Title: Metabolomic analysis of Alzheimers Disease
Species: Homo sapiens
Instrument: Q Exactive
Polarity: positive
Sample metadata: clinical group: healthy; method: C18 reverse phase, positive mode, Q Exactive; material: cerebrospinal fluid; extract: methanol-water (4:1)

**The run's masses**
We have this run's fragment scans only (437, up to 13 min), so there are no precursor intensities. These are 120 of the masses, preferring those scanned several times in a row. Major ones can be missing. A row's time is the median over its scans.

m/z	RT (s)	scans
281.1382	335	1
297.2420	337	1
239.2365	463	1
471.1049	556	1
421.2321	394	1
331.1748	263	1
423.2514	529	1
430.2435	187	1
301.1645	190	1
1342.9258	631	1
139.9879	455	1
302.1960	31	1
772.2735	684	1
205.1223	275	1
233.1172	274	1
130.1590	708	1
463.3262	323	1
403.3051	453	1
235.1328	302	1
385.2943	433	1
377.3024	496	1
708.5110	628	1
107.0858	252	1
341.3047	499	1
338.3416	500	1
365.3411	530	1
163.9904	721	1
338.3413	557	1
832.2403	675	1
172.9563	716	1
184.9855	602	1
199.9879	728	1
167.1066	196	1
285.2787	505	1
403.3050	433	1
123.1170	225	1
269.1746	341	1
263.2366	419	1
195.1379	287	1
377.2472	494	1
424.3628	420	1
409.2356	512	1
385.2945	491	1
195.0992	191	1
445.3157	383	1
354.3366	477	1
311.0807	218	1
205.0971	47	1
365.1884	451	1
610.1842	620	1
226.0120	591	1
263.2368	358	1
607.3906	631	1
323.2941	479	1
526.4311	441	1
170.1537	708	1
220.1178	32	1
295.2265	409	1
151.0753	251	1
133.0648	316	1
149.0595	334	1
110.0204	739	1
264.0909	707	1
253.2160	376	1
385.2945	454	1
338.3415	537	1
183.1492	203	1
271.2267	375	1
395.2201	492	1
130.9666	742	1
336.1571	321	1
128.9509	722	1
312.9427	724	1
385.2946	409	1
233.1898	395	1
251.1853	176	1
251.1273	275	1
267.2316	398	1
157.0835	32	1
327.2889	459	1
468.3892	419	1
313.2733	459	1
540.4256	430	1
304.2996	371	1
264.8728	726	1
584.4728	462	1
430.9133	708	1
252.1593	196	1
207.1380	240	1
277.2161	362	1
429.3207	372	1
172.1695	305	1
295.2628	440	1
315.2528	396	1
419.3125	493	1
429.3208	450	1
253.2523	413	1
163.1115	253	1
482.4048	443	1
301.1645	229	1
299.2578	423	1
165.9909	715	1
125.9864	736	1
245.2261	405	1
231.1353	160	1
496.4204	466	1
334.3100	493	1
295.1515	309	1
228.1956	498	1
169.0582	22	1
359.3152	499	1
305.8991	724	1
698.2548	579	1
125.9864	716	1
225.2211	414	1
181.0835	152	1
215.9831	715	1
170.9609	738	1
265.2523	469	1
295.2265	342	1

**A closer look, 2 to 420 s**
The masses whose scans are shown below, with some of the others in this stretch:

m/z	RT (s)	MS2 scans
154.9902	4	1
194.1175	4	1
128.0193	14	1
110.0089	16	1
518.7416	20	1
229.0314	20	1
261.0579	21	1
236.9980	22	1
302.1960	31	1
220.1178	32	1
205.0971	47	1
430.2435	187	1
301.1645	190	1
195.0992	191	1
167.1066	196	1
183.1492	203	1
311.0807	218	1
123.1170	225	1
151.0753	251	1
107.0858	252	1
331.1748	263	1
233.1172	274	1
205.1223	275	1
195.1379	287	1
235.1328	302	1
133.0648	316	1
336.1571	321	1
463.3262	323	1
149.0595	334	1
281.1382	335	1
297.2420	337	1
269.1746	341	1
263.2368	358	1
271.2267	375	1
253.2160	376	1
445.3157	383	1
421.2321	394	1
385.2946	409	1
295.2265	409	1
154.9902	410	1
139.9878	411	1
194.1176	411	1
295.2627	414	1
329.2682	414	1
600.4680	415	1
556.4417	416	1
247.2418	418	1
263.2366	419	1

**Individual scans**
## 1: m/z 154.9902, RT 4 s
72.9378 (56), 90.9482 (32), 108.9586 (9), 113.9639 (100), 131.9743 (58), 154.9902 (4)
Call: Reads as inorganic or metal-containing ion. Confidence 0.80.

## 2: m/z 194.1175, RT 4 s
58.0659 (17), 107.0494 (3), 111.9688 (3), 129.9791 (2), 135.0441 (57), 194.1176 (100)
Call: Tentatively (4-carboxyphenyl)methyl-trimethylazanium, C[N+](C)(C)Cc1ccc(C(=O)O)cc1 (C11H16NO2, [M]+). Confidence 0.58.
Fragment ions: 58.0659: C3H8N+; 107.0494: C7H7O+ (loss of C4H9NO); 135.0441: C8H7O2+ (loss of C3H9N); 194.1176: C11H16NO2+ precursor
Candidates for C11H16NO2 [M]+, with the chance of each: (4-carboxyphenyl)methyl-trimethylazanium, C[N+](C)(C)Cc1ccc(C(=O)O)cc1 58%; (3-carboxyphenyl)methyl-trimethylazanium, C[N+](C)(C)Cc1cccc(C(=O)O)c1 6%; something else 36%

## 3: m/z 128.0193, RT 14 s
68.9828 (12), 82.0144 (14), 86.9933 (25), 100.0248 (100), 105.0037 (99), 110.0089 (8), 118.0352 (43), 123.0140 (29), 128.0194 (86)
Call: Probably not a sample metabolite as such: magnesium adduct ion, MgC3H6NO3+. Confidence 0.73.

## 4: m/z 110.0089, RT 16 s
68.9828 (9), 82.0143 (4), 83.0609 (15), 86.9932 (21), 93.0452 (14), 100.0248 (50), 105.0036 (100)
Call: Probably not a sample metabolite as such: magnesium adduct ion, MgC3H4NO2+. Confidence 0.80.

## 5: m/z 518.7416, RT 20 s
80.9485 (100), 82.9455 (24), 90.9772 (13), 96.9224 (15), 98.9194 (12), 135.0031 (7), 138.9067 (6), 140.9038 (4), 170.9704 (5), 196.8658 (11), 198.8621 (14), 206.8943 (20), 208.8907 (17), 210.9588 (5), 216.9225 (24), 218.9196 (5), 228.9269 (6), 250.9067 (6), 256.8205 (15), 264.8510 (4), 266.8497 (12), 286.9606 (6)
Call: Reads as inorganic or metal-containing ion. Confidence 0.80.

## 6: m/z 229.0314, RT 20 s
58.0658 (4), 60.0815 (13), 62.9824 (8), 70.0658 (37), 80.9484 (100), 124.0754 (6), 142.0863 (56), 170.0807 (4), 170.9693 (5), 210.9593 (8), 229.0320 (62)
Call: Unassigned.

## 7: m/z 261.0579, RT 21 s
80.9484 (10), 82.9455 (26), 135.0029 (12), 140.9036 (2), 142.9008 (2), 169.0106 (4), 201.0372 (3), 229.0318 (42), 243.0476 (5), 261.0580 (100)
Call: C8H14NaO8+; most likely C8H14O8 as [M+Na]+. No structure assigned.

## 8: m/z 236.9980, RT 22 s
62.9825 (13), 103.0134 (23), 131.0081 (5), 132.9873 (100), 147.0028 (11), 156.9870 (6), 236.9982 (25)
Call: Ranked ion formulas (unconfirmed): C7H10O5PS+, score 0.30.

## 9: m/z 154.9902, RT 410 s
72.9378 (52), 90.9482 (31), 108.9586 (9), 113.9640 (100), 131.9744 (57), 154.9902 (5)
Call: Reads as inorganic or metal-containing ion. Confidence 0.80.

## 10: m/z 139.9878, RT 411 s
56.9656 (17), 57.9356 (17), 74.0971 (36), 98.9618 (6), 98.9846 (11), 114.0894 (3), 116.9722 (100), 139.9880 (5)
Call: Reads as inorganic or metal-containing ion. Confidence 0.80.

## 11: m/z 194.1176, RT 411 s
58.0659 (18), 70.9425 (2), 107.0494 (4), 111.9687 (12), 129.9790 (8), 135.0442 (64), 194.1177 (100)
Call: Tentatively (4-carboxyphenyl)methyl-trimethylazanium, C[N+](C)(C)Cc1ccc(C(=O)O)cc1 (C11H16NO2, [M]+). Confidence 0.58.
Fragment ions: 58.0659: C3H8N+; 107.0494: C7H7O+ (loss of C4H9NO); 135.0442: C8H7O2+ (loss of C3H9N); 194.1177: C11H16NO2+ precursor
Candidates for C11H16NO2 [M]+, with the chance of each: (4-carboxyphenyl)methyl-trimethylazanium, C[N+](C)(C)Cc1ccc(C(=O)O)cc1 58%; (3-carboxyphenyl)methyl-trimethylazanium, C[N+](C)(C)Cc1cccc(C(=O)O)c1 6%; something else 36%

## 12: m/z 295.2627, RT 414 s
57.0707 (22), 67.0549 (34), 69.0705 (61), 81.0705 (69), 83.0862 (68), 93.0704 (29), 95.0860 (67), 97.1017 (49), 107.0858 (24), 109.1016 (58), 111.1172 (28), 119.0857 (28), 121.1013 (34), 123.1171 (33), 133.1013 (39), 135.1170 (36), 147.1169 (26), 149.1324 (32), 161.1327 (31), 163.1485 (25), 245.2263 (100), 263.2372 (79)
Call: Tentatively the lipid FA 18:1;O methyl ester (C19H36O3, [M+H-H2O]+). Confidence 0.57.
Fragment ions: 57.0707: C4H9+; 67.0549: C5H7+; 69.0705: C5H9+; 81.0705: C6H9+; 83.0862: C6H11+; 93.0704: C7H9+; 95.0860: C7H11+; 97.1017: C7H13+; 107.0858: C8H11+; 109.1016: C8H13+; 111.1172: C8H15+; 119.0857: C9H11+; 121.1013: C9H13+; 123.1171: C9H15+; 133.1013: C10H13+; 135.1170: C10H15+; 147.1169: C11H15+; 149.1324: C11H17+; 161.1327: C12H17+; 163.1485: C12H19+; 245.2263: C18H29+; 263.2372: C18H31O+ (loss of CH4O)

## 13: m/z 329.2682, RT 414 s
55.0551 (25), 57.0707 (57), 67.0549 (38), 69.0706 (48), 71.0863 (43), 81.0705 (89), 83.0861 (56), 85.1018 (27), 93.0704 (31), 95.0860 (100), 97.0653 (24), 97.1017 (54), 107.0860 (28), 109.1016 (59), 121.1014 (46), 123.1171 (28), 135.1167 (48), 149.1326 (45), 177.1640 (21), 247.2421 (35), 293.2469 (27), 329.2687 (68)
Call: Likely Nonadecandioic acid, O=C(O)CCCCCCCCCCCCCCCCCC(=O)O or a close isomer (C19H36O4, [M+H]+). Confidence 0.74. Class: Fatty Acyls.
Fragment ions: 55.0551: C4H7+; 57.0707: C4H9+; 67.0549: C5H7+; 69.0706: C5H9+; 71.0863: C5H11+; 81.0705: C6H9+; 83.0861: C6H11+; 85.1018: C6H13+; 93.0704: C7H9+; 95.0860: C7H11+; 97.0653: C6H9O+; 97.1017: C7H13+; 107.0860: C8H11+; 109.1016: C8H13+; 121.1014: C9H13+; 123.1171: C9H15+; 135.1167: C10H15+; 149.1326: C11H17+; 177.1640: C13H21+; 247.2421: C18H31+; 329.2687: C19H37O4+ precursor

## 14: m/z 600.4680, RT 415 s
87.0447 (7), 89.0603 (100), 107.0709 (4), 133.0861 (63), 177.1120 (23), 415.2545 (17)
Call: Likely Polidocanol, CCCCCCCCCCCCOCCOCCOCCOCCOCCOCCOCCOCCOCCO or a close isomer (C30H62O10, [M+NH4]+). Confidence 0.86. Class: Organooxygen compounds.
Fragment ions: 87.0447: C4H7O2+; 89.0603: C4H9O2+; 133.0861: C6H13O3+; 177.1120: C8H17O4+; 415.2545: C18H39O10+

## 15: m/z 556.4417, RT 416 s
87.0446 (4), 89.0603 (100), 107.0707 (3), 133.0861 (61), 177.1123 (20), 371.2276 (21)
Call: Likely Octaethylene glycol monododecyl ether, CCCCCCCCCCCCOCCOCCOCCOCCOCCOCCOCCOCCO or a close isomer (C28H58O9, [M+NH4]+). Confidence 0.75. Class: Organooxygen compounds.
Fragment ions: 89.0603: C4H9O2+; 133.0861: C6H13O3+; 177.1123: C8H17O4+; 371.2276: C16H35O9+

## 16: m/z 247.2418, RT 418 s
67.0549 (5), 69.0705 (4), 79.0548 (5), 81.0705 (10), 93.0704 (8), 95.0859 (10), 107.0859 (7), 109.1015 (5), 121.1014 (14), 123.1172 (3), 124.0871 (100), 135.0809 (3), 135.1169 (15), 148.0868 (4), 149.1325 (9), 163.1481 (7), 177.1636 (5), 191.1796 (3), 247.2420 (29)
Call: Composition C18H31+; not identified further. Some main peaks are unassigned, so the spectrum may be mixed.

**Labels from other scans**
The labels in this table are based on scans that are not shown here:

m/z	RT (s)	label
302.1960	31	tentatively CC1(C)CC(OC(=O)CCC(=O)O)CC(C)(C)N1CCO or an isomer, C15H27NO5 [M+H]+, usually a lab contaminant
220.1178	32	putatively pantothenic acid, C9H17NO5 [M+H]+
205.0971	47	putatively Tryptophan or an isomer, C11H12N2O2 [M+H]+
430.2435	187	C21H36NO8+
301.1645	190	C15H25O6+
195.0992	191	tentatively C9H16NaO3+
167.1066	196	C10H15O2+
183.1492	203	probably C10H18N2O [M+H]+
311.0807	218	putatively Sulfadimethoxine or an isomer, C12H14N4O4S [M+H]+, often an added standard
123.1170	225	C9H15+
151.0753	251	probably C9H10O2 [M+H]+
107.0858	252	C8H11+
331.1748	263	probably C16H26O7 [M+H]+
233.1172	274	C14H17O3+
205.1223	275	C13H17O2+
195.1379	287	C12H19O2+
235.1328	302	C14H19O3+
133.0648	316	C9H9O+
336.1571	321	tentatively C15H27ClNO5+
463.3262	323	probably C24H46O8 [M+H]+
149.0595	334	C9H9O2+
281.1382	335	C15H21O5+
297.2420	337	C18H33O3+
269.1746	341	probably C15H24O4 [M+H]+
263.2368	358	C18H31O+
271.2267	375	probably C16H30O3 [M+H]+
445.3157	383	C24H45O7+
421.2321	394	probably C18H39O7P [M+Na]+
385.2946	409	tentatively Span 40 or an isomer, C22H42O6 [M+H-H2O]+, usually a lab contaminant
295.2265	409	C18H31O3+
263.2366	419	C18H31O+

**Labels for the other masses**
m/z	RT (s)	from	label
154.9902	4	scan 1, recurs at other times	probably an inorganic or metal-containing ion (perhaps background, or a peak's tail)
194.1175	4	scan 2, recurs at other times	tentatively (4-carboxyphenyl)methyl-trimethylazanium, C11H16NO2 [M]+, usually a lab contaminant (perhaps background, or a peak's tail)
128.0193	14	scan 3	probably a magnesium adduct ion
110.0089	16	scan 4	probably a magnesium adduct ion
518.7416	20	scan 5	probably an inorganic or metal-containing ion
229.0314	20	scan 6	not assigned
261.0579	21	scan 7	probably C8H14O8 [M+Na]+
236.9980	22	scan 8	not assigned
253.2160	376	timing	probably [M+H-H2O]+ of the molecule that gives 271.2267 (C16H30O3)
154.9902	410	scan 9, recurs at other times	probably an inorganic or metal-containing ion (perhaps background, or a peak's tail)
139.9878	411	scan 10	probably an inorganic or metal-containing ion
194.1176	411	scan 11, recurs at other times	tentatively (4-carboxyphenyl)methyl-trimethylazanium, C11H16NO2 [M]+, usually a lab contaminant (perhaps background, or a peak's tail)
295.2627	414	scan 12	tentatively FA 18:1;O methyl ester, C19H36O3 [M+H-H2O]+
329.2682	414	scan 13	likely Nonadecandioic acid or an isomer, C19H36O4 [M+H]+
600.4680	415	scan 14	likely Polidocanol or an isomer, C30H62O10 [M+NH4]+, usually a lab contaminant
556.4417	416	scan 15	likely Octaethylene glycol monododecyl ether or an isomer, C28H58O9 [M+NH4]+, usually a lab contaminant
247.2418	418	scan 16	probably C18H31+ (the spectrum may be mixed)

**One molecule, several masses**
- At 375 s, 2 masses probably come from one molecule, C16H30O3: 271.2267 [M+H]+ and 253.2160 [M+H-H2O]+.